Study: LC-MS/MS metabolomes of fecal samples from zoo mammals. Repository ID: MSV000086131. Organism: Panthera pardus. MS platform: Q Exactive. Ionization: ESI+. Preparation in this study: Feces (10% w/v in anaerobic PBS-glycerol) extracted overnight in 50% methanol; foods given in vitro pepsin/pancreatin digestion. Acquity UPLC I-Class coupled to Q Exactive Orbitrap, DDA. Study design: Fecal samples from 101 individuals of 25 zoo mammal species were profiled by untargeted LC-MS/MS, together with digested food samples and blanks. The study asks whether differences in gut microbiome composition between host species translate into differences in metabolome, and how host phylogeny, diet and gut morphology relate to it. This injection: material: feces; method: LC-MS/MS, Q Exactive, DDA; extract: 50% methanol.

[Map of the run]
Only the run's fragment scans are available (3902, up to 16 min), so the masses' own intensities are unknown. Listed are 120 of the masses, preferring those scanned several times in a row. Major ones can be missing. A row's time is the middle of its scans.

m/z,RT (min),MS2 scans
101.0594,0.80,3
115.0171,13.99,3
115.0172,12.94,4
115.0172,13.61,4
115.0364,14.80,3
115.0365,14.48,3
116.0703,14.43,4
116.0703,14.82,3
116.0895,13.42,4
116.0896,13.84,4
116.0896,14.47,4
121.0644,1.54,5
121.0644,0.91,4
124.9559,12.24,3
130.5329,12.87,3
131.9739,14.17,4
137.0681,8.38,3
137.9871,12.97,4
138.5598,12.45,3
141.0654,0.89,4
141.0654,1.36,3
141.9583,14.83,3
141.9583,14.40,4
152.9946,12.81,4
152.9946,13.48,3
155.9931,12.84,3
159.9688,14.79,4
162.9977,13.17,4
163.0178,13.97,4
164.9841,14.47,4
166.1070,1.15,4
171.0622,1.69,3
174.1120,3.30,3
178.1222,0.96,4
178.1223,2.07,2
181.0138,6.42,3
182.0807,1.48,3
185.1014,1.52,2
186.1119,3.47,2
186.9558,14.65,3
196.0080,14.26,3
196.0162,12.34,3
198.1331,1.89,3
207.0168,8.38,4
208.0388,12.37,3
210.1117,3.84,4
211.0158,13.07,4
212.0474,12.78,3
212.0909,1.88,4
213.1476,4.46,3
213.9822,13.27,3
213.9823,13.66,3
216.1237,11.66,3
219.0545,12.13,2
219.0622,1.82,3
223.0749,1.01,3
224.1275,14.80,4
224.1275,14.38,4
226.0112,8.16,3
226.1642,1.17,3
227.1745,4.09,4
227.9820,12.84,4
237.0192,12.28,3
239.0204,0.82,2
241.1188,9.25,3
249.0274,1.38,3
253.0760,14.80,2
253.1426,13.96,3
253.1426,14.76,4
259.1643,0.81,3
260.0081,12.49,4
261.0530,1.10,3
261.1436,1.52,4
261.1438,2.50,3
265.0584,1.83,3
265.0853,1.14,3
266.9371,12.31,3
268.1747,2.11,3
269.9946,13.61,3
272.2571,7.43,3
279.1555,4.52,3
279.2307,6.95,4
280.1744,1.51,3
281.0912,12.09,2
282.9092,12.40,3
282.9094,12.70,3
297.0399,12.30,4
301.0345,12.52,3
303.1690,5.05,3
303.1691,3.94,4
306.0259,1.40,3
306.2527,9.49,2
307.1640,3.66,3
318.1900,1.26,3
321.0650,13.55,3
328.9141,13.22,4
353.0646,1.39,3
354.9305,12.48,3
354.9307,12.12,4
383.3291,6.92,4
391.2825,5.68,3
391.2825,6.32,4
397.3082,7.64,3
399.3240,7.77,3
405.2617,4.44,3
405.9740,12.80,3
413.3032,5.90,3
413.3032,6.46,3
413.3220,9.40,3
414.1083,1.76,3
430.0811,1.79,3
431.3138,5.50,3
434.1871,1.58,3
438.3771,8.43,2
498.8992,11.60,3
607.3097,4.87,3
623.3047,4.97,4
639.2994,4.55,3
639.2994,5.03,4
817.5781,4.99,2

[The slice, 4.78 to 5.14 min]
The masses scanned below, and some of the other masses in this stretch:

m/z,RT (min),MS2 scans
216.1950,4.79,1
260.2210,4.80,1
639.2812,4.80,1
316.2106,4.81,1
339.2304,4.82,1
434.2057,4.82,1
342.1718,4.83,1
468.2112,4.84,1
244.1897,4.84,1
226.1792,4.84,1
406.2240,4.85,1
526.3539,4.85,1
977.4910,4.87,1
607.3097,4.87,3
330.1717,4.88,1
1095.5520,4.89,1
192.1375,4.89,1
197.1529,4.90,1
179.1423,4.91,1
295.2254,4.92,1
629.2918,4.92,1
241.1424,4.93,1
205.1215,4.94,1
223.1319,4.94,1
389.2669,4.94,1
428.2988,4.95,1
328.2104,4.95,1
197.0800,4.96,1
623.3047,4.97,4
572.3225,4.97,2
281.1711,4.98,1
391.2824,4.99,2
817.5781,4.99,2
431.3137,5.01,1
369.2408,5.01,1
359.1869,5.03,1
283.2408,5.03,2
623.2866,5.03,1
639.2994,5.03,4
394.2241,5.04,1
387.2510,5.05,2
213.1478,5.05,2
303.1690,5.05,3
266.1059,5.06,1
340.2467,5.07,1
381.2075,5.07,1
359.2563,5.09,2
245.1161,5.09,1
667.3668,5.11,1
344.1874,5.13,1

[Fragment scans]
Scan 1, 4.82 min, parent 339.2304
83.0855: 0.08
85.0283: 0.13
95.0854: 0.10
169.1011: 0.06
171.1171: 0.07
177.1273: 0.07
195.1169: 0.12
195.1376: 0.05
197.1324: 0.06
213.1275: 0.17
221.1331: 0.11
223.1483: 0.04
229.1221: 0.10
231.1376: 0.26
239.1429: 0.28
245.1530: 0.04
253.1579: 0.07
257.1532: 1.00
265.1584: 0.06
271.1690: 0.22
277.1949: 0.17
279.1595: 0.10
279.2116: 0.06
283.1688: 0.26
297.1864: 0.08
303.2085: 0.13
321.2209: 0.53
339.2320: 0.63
Ion formula probably C23H31O2+. (p = 0.81).
Peak assignments: m/z 83.0855 C6H11+; m/z 85.0283 C4H5O2+; m/z 95.0854 C7H11+; m/z 169.1011 C13H13+; m/z 171.1171 C13H15+; m/z 177.1273 C12H17O+; m/z 195.1169 C15H15+; m/z 195.1376 C12H19O2+; m/z 197.1324 C15H17+; m/z 213.1275 C15H17O+; m/z 221.1331 C17H17+; m/z 223.1483 C17H19+; m/z 229.1221 C15H17O2+; m/z 231.1376 C15H19O2+; m/z 239.1429 C17H19O+; m/z 245.1530 C16H21O2+ (loss of C7H10); m/z 253.1579 C18H21O+ (loss of C5H10O); m/z 257.1532 C17H21O2+ (loss of C6H10); m/z 265.1584 C19H21O+ (loss of C4H10O); m/z 271.1690 C18H23O2+ (loss of C5H8); m/z 277.1949 C21H25+ (loss of C2H6O2); m/z 279.2116 C21H27+ (loss of C2H4O2); m/z 283.1688 C19H23O2+ (loss of C4H8); m/z 321.2209 C23H29O+ (loss of H2O); m/z 339.2320 C23H31O2+ precursor

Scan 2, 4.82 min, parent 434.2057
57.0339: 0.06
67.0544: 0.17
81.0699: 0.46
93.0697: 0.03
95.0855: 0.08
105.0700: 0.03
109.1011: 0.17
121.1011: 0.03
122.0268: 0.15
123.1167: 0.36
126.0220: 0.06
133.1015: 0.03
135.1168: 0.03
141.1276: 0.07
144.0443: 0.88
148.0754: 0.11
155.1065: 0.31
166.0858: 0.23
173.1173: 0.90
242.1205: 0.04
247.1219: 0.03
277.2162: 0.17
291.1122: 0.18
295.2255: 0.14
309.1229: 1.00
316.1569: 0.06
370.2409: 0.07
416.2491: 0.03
Ion formula probably C25H28N3O4+. (p = 0.50).
Peak assignments: m/z 57.0339 C3H5O+; m/z 67.0544 C5H7+; m/z 81.0699 C6H9+; m/z 95.0855 C7H11+; m/z 109.1011 C8H13+; m/z 123.1167 C9H15+; m/z 141.1276 C9H17O+; m/z 144.0443 C9H6NO+; m/z 148.0754 C9H10NO+; m/z 155.1065 C9H15O2+; m/z 166.0858 C9H12NO2+; m/z 173.1173 C9H17O3+; m/z 291.1122 C18H15N2O2+; m/z 309.1229 C18H17N2O3+

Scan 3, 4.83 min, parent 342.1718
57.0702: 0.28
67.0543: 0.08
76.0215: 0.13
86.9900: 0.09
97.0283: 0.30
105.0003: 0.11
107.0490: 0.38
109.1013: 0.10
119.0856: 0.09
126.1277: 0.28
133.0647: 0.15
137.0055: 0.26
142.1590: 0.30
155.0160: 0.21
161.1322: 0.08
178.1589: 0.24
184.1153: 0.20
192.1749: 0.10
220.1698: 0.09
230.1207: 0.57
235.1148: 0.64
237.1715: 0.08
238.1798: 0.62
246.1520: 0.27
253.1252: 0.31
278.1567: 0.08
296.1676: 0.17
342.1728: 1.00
C17H28NO4S+; most likely C17H27NO4S as [M+H]+. No structure assigned. (p = 0.91).
Peak assignments: m/z 57.0702 C4H9+; m/z 67.0543 C5H7+; m/z 76.0215 C2H6NS+; m/z 86.9900 C3H3OS+; m/z 97.0283 C5H5O2+; m/z 105.0003 C3H5O2S+; m/z 107.0490 C7H7O+; m/z 109.1013 C8H13+; m/z 119.0856 C9H11+; m/z 126.1277 C8H16N+; m/z 133.0647 C9H9O+; m/z 137.0055 C7H5OS+; m/z 142.1590 C9H20N+; m/z 155.0160 C7H7O2S+; m/z 161.1322 C12H17+; m/z 178.1589 C12H20N+; m/z 184.1153 C10H18NS+; m/z 192.1749 C13H22N+; m/z 220.1698 C14H22NO+; m/z 230.1207 C11H20NO2S+; m/z 235.1148 C14H19OS+; m/z 237.1715 C14H23NO2+•; m/z 238.1798 C14H24NO2+; m/z 246.1520 C12H24NO2S+ (loss of C5H4O2); m/z 253.1252 C14H21O2S+ (loss of C3H7NO2); m/z 278.1567 C16H24NOS+ (loss of CH2O2 + H2O); m/z 296.1676 C16H26NO2S+ (loss of CH2O2); m/z 342.1728 C17H28NO4S+ precursor

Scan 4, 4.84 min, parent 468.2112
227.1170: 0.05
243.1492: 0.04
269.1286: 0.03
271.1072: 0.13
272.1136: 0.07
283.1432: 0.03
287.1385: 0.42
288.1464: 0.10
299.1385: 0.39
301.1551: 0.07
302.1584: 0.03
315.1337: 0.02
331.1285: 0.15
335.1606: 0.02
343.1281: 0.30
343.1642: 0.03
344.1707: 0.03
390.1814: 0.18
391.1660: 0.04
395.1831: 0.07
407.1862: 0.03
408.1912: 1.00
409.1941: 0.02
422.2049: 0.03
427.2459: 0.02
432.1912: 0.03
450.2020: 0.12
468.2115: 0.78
Composition C25H30N3O6+; not identified further. (p = 0.99).
Peak assignments: m/z 227.1170 C14H15N2O+; m/z 271.1072 C15H15N2O3+; m/z 272.1136 C12H18NO6+; m/z 287.1385 C16H19N2O3+; m/z 288.1464 C16H20N2O3+•; m/z 299.1385 C17H19N2O3+; m/z 301.1551 C17H21N2O3+; m/z 331.1285 C17H19N2O5+; m/z 343.1281 C18H19N2O5+; m/z 390.1814 C23H24N3O3+ (loss of C2H6O3); m/z 408.1912 C23H26N3O4+ (loss of C2H4O2); m/z 450.2020 C25H28N3O5+ (loss of H2O); m/z 468.2115 C25H30N3O6+ precursor

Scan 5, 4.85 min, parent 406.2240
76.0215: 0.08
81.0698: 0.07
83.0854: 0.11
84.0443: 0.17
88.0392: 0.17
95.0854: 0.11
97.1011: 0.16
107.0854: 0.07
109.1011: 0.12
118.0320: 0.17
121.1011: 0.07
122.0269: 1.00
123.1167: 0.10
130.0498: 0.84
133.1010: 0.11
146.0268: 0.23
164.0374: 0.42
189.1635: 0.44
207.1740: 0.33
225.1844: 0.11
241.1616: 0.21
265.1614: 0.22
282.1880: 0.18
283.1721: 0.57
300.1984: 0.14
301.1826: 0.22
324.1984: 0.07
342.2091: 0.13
Composition C19H36NO6S+; not identified further. (p = 0.97). Class: Carboxylic acids and derivatives.
Peak assignments: m/z 76.0215 C2H6NS+; m/z 81.0698 C6H9+; m/z 83.0854 C6H11+; m/z 84.0443 C4H6NO+; m/z 88.0392 C3H6NO2+; m/z 95.0854 C7H11+; m/z 97.1011 C7H13+; m/z 107.0854 C8H11+; m/z 109.1011 C8H13+; m/z 118.0320 C4H8NOS+; m/z 121.1011 C9H13+; m/z 122.0269 C3H8NO2S+; m/z 123.1167 C9H15+; m/z 130.0498 C5H8NO3+; m/z 133.1010 C10H13+; m/z 146.0268 C5H8NO2S+; m/z 164.0374 C5H10NO3S+; m/z 189.1635 C14H21+; m/z 207.1740 C14H23O+; m/z 225.1844 C14H25O2+; m/z 241.1616 C14H25OS+; m/z 265.1614 C16H25OS+; m/z 282.1880 C16H28NOS+; m/z 283.1721 C16H27O2S+; m/z 300.1984 C16H30NO2S+; m/z 301.1826 C16H29O3S+; m/z 324.1984 C18H30NO2S+; m/z 342.2091 C18H32NO3S+ (loss of CH2O2 + H2O)

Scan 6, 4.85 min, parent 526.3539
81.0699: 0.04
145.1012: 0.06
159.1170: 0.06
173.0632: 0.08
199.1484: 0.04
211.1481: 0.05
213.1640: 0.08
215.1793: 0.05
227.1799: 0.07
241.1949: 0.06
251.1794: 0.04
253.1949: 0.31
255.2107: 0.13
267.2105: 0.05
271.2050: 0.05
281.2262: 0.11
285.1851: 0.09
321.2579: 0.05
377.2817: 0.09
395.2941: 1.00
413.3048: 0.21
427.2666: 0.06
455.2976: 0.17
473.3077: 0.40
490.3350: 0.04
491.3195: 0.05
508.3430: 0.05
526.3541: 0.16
Best formula C29H51NO5S as [M+H]+; not identified further.
Peak assignments: m/z 81.0699 C6H9+; m/z 145.1012 C11H13+; m/z 159.1170 C12H15+; m/z 173.0632 C8H13O2S+; m/z 199.1484 C15H19+; m/z 211.1481 C16H19+; m/z 213.1640 C16H21+; m/z 215.1793 C16H23+; m/z 227.1799 C17H23+; m/z 241.1949 C18H25+; m/z 251.1794 C19H23+; m/z 253.1949 C19H25+; m/z 255.2107 C19H27+; m/z 267.2105 C20H27+; m/z 271.2050 C19H27O+; m/z 281.2262 C21H29+; m/z 285.1851 C19H25O2+; m/z 395.2941 C27H39O2+; m/z 413.3048 C27H41O3+; m/z 427.2666 C27H39O2S+; m/z 455.2976 C29H43O2S+; m/z 473.3077 C29H45O3S+ (loss of 2 H2O + NH3); m/z 490.3350 C29H48NO3S+ (loss of 2 H2O); m/z 491.3195 C29H47O4S+ (loss of H2O + NH3); m/z 526.3541 C29H52NO5S+ precursor

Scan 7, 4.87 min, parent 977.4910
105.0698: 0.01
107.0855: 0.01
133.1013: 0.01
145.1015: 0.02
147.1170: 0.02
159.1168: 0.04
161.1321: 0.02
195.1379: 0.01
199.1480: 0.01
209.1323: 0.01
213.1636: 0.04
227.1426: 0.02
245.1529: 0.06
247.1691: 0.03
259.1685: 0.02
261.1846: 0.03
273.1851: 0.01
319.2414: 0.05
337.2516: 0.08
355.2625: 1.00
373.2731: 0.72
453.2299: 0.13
Composition C48H81O16S2+; not identified further. (p = 1.00). Class: Steroids and steroid derivatives.
Ranked candidates for C24H40O8S [2M+H]+: Cholic acid 3-sulfate, CC(CCC(=O)O)C1CCC2C3C(O)CC4CC(OS(=O)(=O)O)CCC4(C)C3CC(O)C12C: 0.13; none of these: 0.87
Peak assignments: m/z 213.1636 C16H21+; m/z 245.1529 C16H21O2+; m/z 319.2414 C24H31+; m/z 337.2516 C24H33O+; m/z 355.2625 C24H35O2+; m/z 373.2731 C24H37O3+; m/z 453.2299 C24H37O6S+

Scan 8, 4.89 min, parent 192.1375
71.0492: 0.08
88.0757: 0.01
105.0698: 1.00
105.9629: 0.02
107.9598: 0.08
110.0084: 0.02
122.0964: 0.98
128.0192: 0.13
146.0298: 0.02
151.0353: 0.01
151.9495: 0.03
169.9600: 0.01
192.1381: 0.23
C12H18NO+; most likely C12H17NO as [M+H]+. No structure assigned. (p = 0.95).
Peak assignments: m/z 71.0492 C4H7O+; m/z 105.0698 C8H9+ (loss of C4H9NO); m/z 122.0964 C8H12N+ (loss of C4H6O); m/z 192.1381 C12H18NO+ precursor

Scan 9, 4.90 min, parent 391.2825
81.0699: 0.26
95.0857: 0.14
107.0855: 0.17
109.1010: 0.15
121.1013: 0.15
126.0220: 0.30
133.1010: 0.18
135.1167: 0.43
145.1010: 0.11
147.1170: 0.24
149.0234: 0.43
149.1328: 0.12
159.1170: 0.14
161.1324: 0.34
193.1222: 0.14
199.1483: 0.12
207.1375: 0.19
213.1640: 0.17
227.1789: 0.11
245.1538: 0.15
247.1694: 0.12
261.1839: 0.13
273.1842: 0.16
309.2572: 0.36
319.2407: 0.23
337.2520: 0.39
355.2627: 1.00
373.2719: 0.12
Composition C24H39O4+; not identified further. (p = 1.00).
Peak assignments: m/z 81.0699 C6H9+; m/z 95.0857 C7H11+; m/z 107.0855 C8H11+; m/z 109.1010 C8H13+; m/z 121.1013 C9H13+; m/z 133.1010 C10H13+; m/z 135.1167 C10H15+; m/z 145.1010 C11H13+; m/z 147.1170 C11H15+; m/z 149.0234 C8H5O3+; m/z 149.1328 C11H17+; m/z 159.1170 C12H15+; m/z 161.1324 C12H17+; m/z 193.1222 C12H17O2+; m/z 199.1483 C15H19+; m/z 207.1375 C13H19O2+; m/z 213.1640 C16H21+; m/z 227.1789 C17H23+; m/z 245.1538 C16H21O2+; m/z 247.1694 C16H23O2+; m/z 261.1839 C17H25O2+; m/z 273.1842 C18H25O2+; m/z 309.2572 C23H33+; m/z 319.2407 C24H31+; m/z 337.2520 C24H33O+ (loss of 3 H2O); m/z 355.2627 C24H35O2+ (loss of 2 H2O)

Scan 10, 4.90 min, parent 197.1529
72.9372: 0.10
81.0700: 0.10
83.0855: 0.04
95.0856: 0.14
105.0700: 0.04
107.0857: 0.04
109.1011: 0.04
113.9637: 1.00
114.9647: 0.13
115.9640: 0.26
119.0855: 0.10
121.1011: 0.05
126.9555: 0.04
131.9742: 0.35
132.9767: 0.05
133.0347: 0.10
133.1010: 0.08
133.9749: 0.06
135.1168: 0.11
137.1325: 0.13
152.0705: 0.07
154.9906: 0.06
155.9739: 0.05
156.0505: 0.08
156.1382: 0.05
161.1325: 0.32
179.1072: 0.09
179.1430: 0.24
Composition C12H21O2+; not identified further. Some main peaks are unassigned, so the spectrum may be mixed.

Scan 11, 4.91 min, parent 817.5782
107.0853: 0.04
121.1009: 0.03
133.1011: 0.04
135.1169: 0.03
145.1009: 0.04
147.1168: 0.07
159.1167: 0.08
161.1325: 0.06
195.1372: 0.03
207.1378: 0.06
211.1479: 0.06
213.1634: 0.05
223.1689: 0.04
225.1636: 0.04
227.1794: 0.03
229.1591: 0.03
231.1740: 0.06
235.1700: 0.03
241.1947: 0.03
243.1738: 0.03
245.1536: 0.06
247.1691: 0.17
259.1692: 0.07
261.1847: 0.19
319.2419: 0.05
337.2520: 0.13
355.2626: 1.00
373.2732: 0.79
Composition C48H81O10+; not identified further. (p = 1.00).
Peak assignments: m/z 147.1168 C11H15+; m/z 159.1167 C12H15+; m/z 161.1325 C12H17+; m/z 207.1378 C13H19O2+; m/z 211.1479 C16H19+; m/z 213.1634 C16H21+; m/z 225.1636 C17H21+; m/z 231.1740 C16H23O+; m/z 245.1536 C16H21O2+; m/z 247.1691 C16H23O2+; m/z 259.1692 C17H23O2+; m/z 261.1847 C17H25O2+; m/z 319.2419 C24H31+; m/z 337.2520 C24H33O+; m/z 355.2626 C24H35O2+; m/z 373.2732 C24H37O3+

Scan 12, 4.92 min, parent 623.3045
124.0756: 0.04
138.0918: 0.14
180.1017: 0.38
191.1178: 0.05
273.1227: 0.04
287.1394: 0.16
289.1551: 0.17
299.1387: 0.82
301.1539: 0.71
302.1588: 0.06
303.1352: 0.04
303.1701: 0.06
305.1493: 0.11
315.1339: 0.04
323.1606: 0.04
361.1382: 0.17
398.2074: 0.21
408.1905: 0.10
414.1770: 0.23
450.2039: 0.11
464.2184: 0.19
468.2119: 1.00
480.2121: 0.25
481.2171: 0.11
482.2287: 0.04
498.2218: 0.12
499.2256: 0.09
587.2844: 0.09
C33H43N4O8+; most likely C33H42N4O8 as [M+H]+. No structure assigned. (p = 0.96).
Peak assignments: m/z 138.0918 C8H12NO+; m/z 180.1017 C10H14NO2+; m/z 191.1178 C11H15N2O+; m/z 287.1394 C16H19N2O3+; m/z 289.1551 C16H21N2O3+; m/z 299.1387 C17H19N2O3+; m/z 301.1539 C17H21N2O3+; m/z 303.1701 C17H23N2O3+; m/z 305.1493 C16H21N2O4+; m/z 315.1339 C17H19N2O4+; m/z 323.1606 C16H23N2O5+; m/z 361.1382 C18H21N2O6+; m/z 398.2074 C22H28N3O4+; m/z 408.1905 C23H26N3O4+; m/z 414.1770 C22H26N2O6+•; m/z 450.2039 C27H30O6+•; m/z 464.2184 C26H30N3O5+; m/z 468.2119 C25H30N3O6+; m/z 480.2121 C26H30N3O6+; m/z 482.2287 C26H32N3O6+; m/z 498.2218 C26H32N3O7+; m/z 587.2844 C33H39N4O6+ (loss of 2 H2O)

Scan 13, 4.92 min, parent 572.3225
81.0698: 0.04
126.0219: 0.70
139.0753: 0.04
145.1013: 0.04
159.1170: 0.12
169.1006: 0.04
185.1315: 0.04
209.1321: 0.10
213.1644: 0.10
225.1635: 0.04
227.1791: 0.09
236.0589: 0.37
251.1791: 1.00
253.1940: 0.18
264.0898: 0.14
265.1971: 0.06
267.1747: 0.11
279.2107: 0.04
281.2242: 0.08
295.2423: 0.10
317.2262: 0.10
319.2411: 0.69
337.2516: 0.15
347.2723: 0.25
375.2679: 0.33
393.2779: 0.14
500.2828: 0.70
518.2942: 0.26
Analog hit: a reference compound | CC(CCC(O)C(C)C(=O)NCCS(=O)(=O)O)C1CCC2C3C(O)CC4CC(O)CCC4(C)C3CC(O)C12C | [M+H]+ | delta -2.0157 | -H2. That gives C29H49NO8S ([M+H]+). The link is tentative.
Peak assignments: m/z 126.0219 C2H8NO3S+; m/z 145.1013 C11H13+; m/z 159.1170 C12H15+; m/z 169.1006 C13H13+; m/z 185.1315 C14H17+; m/z 209.1321 C16H17+; m/z 213.1644 C16H21+; m/z 225.1635 C17H21+; m/z 227.1791 C17H23+; m/z 236.0589 C8H14NO5S+; m/z 251.1791 C19H23+; m/z 253.1940 C19H25+; m/z 264.0898 C10H18NO5S+; m/z 267.1747 C19H23O+; m/z 279.2107 C21H27+; m/z 295.2423 C22H31+; m/z 347.2723 C26H35+; m/z 375.2679 C27H35O+; m/z 393.2779 C27H37O2+; m/z 500.2828 C29H42NO4S+; m/z 518.2942 C29H44NO5S+ (loss of 3 H2O)

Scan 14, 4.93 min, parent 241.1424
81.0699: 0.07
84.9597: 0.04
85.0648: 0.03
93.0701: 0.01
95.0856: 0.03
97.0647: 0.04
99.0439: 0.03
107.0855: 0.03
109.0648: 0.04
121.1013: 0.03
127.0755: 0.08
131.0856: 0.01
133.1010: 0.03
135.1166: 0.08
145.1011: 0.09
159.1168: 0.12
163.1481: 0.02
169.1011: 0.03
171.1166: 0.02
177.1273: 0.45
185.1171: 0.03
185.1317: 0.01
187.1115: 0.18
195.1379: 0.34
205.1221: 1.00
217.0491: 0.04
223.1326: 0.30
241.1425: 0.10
C13H21O4+; most likely C13H20O4 as [M+H]+. No structure assigned. (p = 0.73).
Peak assignments: m/z 81.0699 C6H9+; m/z 127.0755 C7H11O2+; m/z 135.1166 C10H15+; m/z 145.1011 C11H13+; m/z 159.1168 C12H15+; m/z 177.1273 C12H17O+ (loss of CH2O2 + H2O); m/z 187.1115 C13H15O+ (loss of 3 H2O); m/z 195.1379 C12H19O2+ (loss of CH2O2); m/z 205.1221 C13H17O2+ (loss of 2 H2O); m/z 223.1326 C13H19O3+ (loss of H2O); m/z 241.1425 C13H21O4+ precursor

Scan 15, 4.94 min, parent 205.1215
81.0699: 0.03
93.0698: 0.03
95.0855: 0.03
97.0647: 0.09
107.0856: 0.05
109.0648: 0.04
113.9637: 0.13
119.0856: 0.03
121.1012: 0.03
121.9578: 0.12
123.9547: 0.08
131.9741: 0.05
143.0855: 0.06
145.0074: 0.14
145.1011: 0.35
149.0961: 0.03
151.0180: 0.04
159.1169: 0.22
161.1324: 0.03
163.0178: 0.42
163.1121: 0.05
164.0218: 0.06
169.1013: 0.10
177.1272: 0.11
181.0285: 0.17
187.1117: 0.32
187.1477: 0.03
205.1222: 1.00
Comes out with scan 14, and the two masses fit one molecule, C13H20O4, as [M+H]+ there and [M+H-2H2O]+ here. The ion is then C13H17O2+.
Peak assignments: m/z 81.0699 C6H9+; m/z 93.0698 C7H9+; m/z 95.0855 C7H11+; m/z 97.0647 C6H9O+; m/z 107.0856 C8H11+ (loss of C5H6O2); m/z 109.0648 C7H9O+ (loss of C6H8O); m/z 119.0856 C9H11+ (loss of C4H6O2); m/z 121.1012 C9H13+ (loss of C4H4O2); m/z 143.0855 C11H11+ (loss of C2H6O2); m/z 145.1011 C11H13+ (loss of C2H4O2); m/z 149.0961 C10H13O+ (loss of C3H4O); m/z 159.1169 C12H15+ (loss of CH2O2); m/z 161.1324 C12H17+ (loss of CO2); m/z 163.1121 C11H15O+ (loss of C2H2O); m/z 169.1013 C13H13+ (loss of 2 H2O); m/z 177.1272 C12H17O+ (loss of CO); m/z 187.1117 C13H15O+ (loss of H2O); m/z 205.1222 C13H17O2+ precursor

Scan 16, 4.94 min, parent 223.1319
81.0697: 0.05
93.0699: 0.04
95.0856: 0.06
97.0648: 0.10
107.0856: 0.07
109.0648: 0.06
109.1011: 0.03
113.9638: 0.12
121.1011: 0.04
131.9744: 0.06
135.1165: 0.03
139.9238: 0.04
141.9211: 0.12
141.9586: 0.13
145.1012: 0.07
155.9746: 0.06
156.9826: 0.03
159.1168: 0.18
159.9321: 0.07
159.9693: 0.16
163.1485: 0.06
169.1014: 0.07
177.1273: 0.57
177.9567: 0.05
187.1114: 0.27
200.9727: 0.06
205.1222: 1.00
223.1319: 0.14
Comes out with scan 14, and together they fit one molecule, C13H20O4, as [M+H]+ there and [M+H-H2O]+ here. The ion is then C13H19O3+.
Peak assignments: m/z 81.0697 C6H9+; m/z 93.0699 C7H9+; m/z 95.0856 C7H11+; m/z 97.0648 C6H9O+; m/z 107.0856 C8H11+; m/z 109.0648 C7H9O+; m/z 121.1011 C9H13+; m/z 145.1012 C11H13+ (loss of C2H6O3); m/z 159.1168 C12H15+ (loss of CH2O2 + H2O); m/z 169.1014 C13H13+ (loss of 3 H2O); m/z 177.1273 C12H17O+ (loss of CH2O2); m/z 187.1114 C13H15O+ (loss of 2 H2O); m/z 205.1222 C13H17O2+ (loss of H2O); m/z 223.1319 C13H19O3+ precursor

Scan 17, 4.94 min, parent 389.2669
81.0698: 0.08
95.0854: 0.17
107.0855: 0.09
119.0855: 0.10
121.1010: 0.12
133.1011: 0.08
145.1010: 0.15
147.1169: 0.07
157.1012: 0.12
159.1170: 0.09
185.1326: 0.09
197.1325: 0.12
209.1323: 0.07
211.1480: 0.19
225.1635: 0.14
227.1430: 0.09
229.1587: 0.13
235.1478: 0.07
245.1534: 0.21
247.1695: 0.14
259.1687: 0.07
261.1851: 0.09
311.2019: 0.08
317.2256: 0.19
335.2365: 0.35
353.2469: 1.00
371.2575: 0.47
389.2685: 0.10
Composition C24H37O4+; not identified further. (p = 1.00).
Peak assignments: m/z 81.0698 C6H9+; m/z 95.0854 C7H11+; m/z 107.0855 C8H11+; m/z 119.0855 C9H11+; m/z 121.1010 C9H13+; m/z 133.1011 C10H13+; m/z 145.1010 C11H13+; m/z 147.1169 C11H15+; m/z 157.1012 C12H13+; m/z 159.1170 C12H15+; m/z 185.1326 C14H17+; m/z 197.1325 C15H17+; m/z 209.1323 C16H17+; m/z 211.1480 C16H19+; m/z 225.1635 C17H21+; m/z 227.1430 C16H19O+; m/z 229.1587 C16H21O+; m/z 245.1534 C16H21O2+; m/z 247.1695 C16H23O2+; m/z 259.1687 C17H23O2+; m/z 261.1851 C17H25O2+; m/z 317.2256 C24H29+; m/z 335.2365 C24H31O+ (loss of 3 H2O); m/z 353.2469 C24H33O2+ (loss of 2 H2O); m/z 371.2575 C24H35O3+ (loss of H2O); m/z 389.2685 C24H37O4+ precursor

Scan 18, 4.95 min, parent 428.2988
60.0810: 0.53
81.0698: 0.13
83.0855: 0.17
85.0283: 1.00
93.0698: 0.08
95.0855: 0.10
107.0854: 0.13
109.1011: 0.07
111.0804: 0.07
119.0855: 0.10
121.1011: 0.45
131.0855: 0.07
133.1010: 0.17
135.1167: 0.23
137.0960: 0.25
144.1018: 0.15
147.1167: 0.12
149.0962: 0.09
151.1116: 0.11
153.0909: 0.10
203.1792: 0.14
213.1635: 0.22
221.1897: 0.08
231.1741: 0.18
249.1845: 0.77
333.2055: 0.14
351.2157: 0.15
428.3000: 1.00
Level 3: CAR 16:2;O2 | C23H41NO6 | [M+H]+. Only the carbons, unsaturation and extra oxygens of the chain are known.
Peak assignments: m/z 60.0810 C3H10N+; m/z 81.0698 C6H9+; m/z 83.0855 C6H11+; m/z 85.0283 C4H5O2+; m/z 93.0698 C7H9+; m/z 95.0855 C7H11+; m/z 107.0854 C8H11+; m/z 109.1011 C8H13+; m/z 111.0804 C7H11O+; m/z 119.0855 C9H11+; m/z 121.1011 C9H13+; m/z 131.0855 C10H11+; m/z 133.1010 C10H13+; m/z 135.1167 C10H15+; m/z 137.0960 C9H13O+; m/z 144.1018 C7H14NO2+; m/z 147.1167 C11H15+; m/z 149.0962 C10H13O+; m/z 151.1116 C10H15O+; m/z 153.0909 C9H13O2+; m/z 203.1792 C15H23+; m/z 213.1635 C16H21+; m/z 221.1897 C15H25O+; m/z 231.1741 C16H23O+; m/z 249.1845 C16H25O2+; m/z 333.2055 C20H29O4+; m/z 351.2157 C20H31O5+; m/z 428.3000 C23H42NO6+ precursor

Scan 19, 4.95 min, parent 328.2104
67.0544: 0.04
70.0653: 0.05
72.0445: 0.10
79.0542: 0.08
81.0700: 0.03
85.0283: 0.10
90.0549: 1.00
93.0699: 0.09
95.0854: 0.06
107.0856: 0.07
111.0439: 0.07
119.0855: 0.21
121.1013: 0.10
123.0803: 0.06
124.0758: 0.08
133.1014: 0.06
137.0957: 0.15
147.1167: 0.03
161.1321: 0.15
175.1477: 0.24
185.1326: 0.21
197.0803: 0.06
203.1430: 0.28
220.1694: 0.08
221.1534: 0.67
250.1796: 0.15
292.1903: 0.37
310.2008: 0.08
Composition C17H30NO5+; not identified further. (p = 1.00).
Peak assignments: m/z 70.0653 C4H8N+; m/z 72.0445 C3H6NO+; m/z 79.0542 C6H7+; m/z 85.0283 C4H5O2+; m/z 90.0549 C3H8NO2+; m/z 93.0699 C7H9+; m/z 95.0854 C7H11+; m/z 107.0856 C8H11+; m/z 111.0439 C6H7O2+; m/z 119.0855 C9H11+; m/z 121.1013 C9H13+; m/z 123.0803 C8H11O+; m/z 124.0758 C7H10NO+; m/z 133.1014 C10H13+; m/z 137.0957 C9H13O+; m/z 161.1321 C12H17+; m/z 175.1477 C13H19+; m/z 185.1326 C14H17+; m/z 197.0803 C10H13O4+; m/z 203.1430 C14H19O+; m/z 220.1694 C14H22NO+; m/z 221.1534 C14H21O2+; m/z 250.1796 C15H24NO2+ (loss of C2H6O3); m/z 292.1903 C17H26NO3+ (loss of 2 H2O); m/z 310.2008 C17H28NO4+ (loss of H2O)

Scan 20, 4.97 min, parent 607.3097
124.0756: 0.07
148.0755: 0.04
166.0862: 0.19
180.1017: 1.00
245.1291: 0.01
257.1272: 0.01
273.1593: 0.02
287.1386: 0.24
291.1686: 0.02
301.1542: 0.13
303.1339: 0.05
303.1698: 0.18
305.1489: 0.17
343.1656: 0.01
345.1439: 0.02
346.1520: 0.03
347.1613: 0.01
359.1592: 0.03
C33H43N4O7+; most likely C33H42N4O7 as [M+H]+. No structure assigned. (p = 0.95).
Peak assignments: m/z 124.0756 C7H10NO+; m/z 166.0862 C9H12NO2+; m/z 180.1017 C10H14NO2+; m/z 287.1386 C16H19N2O3+; m/z 301.1542 C17H21N2O3+; m/z 303.1339 C16H19N2O4+; m/z 303.1698 C17H23N2O3+; m/z 305.1489 C16H21N2O4+

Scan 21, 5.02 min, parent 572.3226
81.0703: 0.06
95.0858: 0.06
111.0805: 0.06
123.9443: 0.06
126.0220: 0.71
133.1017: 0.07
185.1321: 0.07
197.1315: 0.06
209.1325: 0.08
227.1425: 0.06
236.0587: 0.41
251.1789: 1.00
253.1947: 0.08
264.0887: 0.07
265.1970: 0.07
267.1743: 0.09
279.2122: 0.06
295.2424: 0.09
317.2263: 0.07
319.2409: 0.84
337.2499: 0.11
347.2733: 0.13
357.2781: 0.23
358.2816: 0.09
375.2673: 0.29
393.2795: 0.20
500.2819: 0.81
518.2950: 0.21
Composition C29H50NO8S+; not identified further. (p = 0.96).
Peak assignments: m/z 81.0703 C6H9+; m/z 95.0858 C7H11+; m/z 111.0805 C7H11O+; m/z 126.0220 C2H8NO3S+; m/z 133.1017 C10H13+; m/z 185.1321 C14H17+; m/z 197.1315 C15H17+; m/z 209.1325 C16H17+; m/z 227.1425 C16H19O+; m/z 236.0587 C8H14NO5S+; m/z 251.1789 C19H23+; m/z 253.1947 C19H25+; m/z 267.1743 C19H23O+; m/z 295.2424 C22H31+; m/z 347.2733 C26H35+; m/z 357.2781 C24H37O2+; m/z 375.2673 C27H35O+; m/z 393.2795 C27H37O2+; m/z 500.2819 C29H42NO4S+; m/z 518.2950 C29H44NO5S+ (loss of 3 H2O)

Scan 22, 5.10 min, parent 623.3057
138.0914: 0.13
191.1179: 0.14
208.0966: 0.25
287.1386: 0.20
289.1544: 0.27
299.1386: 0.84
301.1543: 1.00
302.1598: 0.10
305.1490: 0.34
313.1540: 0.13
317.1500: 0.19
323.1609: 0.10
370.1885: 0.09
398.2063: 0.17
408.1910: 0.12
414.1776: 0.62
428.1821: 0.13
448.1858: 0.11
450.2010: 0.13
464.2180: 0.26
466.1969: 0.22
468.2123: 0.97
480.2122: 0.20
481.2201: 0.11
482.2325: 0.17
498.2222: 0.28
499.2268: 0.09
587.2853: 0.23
C33H43N4O8+; most likely C33H42N4O8 as [M+H]+. No structure assigned. (p = 0.92).
Peak assignments: m/z 138.0914 C8H12NO+; m/z 191.1179 C11H15N2O+; m/z 208.0966 C11H14NO3+; m/z 287.1386 C16H19N2O3+; m/z 289.1544 C16H21N2O3+; m/z 299.1386 C17H19N2O3+; m/z 301.1543 C17H21N2O3+; m/z 305.1490 C16H21N2O4+; m/z 313.1540 C18H21N2O3+; m/z 317.1500 C17H21N2O4+; m/z 323.1609 C16H23N2O5+; m/z 398.2063 C22H28N3O4+; m/z 408.1910 C23H26N3O4+; m/z 414.1776 C22H26N2O6+•; m/z 428.1821 C22H26N3O6+; m/z 448.1858 C25H26N3O5+; m/z 450.2010 C25H28N3O5+; m/z 464.2180 C26H30N3O5+; m/z 466.1969 C25H28N3O6+; m/z 468.2123 C25H30N3O6+; m/z 480.2122 C26H30N3O6+; m/z 482.2325 C31H32NO4+; m/z 498.2222 C26H32N3O7+; m/z 587.2853 C33H39N4O6+ (loss of 2 H2O)

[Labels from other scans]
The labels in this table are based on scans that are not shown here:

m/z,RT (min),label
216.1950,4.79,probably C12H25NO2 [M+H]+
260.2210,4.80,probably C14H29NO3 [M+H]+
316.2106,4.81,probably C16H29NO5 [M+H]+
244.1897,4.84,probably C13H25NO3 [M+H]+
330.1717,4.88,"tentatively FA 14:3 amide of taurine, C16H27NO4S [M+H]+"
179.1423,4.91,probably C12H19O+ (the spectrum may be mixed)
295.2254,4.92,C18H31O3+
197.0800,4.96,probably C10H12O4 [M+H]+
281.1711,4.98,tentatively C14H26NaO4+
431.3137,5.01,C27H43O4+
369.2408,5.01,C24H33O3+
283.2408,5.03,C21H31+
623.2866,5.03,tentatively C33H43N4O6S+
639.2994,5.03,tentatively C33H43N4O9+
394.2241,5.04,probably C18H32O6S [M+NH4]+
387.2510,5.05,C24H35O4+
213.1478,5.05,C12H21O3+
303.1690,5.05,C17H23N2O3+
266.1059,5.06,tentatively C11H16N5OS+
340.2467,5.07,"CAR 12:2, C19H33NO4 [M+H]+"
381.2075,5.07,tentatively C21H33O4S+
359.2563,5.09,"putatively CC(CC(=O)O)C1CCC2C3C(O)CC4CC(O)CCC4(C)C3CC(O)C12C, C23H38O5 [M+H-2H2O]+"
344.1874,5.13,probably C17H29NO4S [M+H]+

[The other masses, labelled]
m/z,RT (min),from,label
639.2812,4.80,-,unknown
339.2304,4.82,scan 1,tentatively C23H31O2+
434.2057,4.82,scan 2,tentatively C25H28N3O4+
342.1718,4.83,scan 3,probably C17H27NO4S [M+H]+
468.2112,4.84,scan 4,C25H30N3O6+
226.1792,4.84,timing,probably [M+H-H2O]+ of the molecule that gives 244.1897 (C13H25NO3)
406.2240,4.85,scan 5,C19H36NO6S+
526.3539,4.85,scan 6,probably C29H51NO5S [M+H]+
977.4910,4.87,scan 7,C48H81O16S2+
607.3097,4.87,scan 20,probably C33H42N4O7 [M+H]+
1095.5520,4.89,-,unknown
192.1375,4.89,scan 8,probably C12H17NO [M+H]+
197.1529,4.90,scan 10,probably C12H21O2+ (the spectrum may be mixed)
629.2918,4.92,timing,probably [M+Na]+ of the molecule that gives 607.3097 (C33H42N4O7)
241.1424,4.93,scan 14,probably C13H20O4 [M+H]+
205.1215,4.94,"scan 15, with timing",probably [M+H-2H2O]+ of the molecule that gives 241.1424 (C13H20O4)
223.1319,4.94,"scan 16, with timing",probably [M+H-H2O]+ of the molecule that gives 241.1424 (C13H20O4)
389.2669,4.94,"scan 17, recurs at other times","C24H37O4+ (perhaps background, or a peak's tail)"
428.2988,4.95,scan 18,"CAR 16:2;O2, C23H41NO6 [M+H]+"
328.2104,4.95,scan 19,C17H30NO5+
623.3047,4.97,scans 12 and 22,probably C33H42N4O8 [M+H]+
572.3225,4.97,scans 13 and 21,probably C29H49NO8S [M+H]+
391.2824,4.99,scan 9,C24H39O4+
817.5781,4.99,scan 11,C48H81O10+
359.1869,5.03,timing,probably [M+H-H2O]+ of the molecule that gives 394.2241 (C18H32O6S)
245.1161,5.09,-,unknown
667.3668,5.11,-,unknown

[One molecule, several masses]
- At 4.84 min, 2 masses probably come from one molecule, C13H25NO3: 244.1897 [M+H]+ and 226.1792 [M+H-H2O]+.
- At 4.87 min, 2 masses probably come from one molecule, C33H42N4O7: 607.3097 [M+H]+ and 629.2918 [M+Na]+.
- At 4.93 min, 3 masses probably come from one molecule, C13H20O4: 241.1424 [M+H]+, 223.1319 [M+H-H2O]+ and 205.1215 [M+H-2H2O]+.
- At 5.04 min, 2 masses probably come from one molecule, C18H32O6S: 394.2241 [M+NH4]+ and 359.1869 [M+H-H2O]+.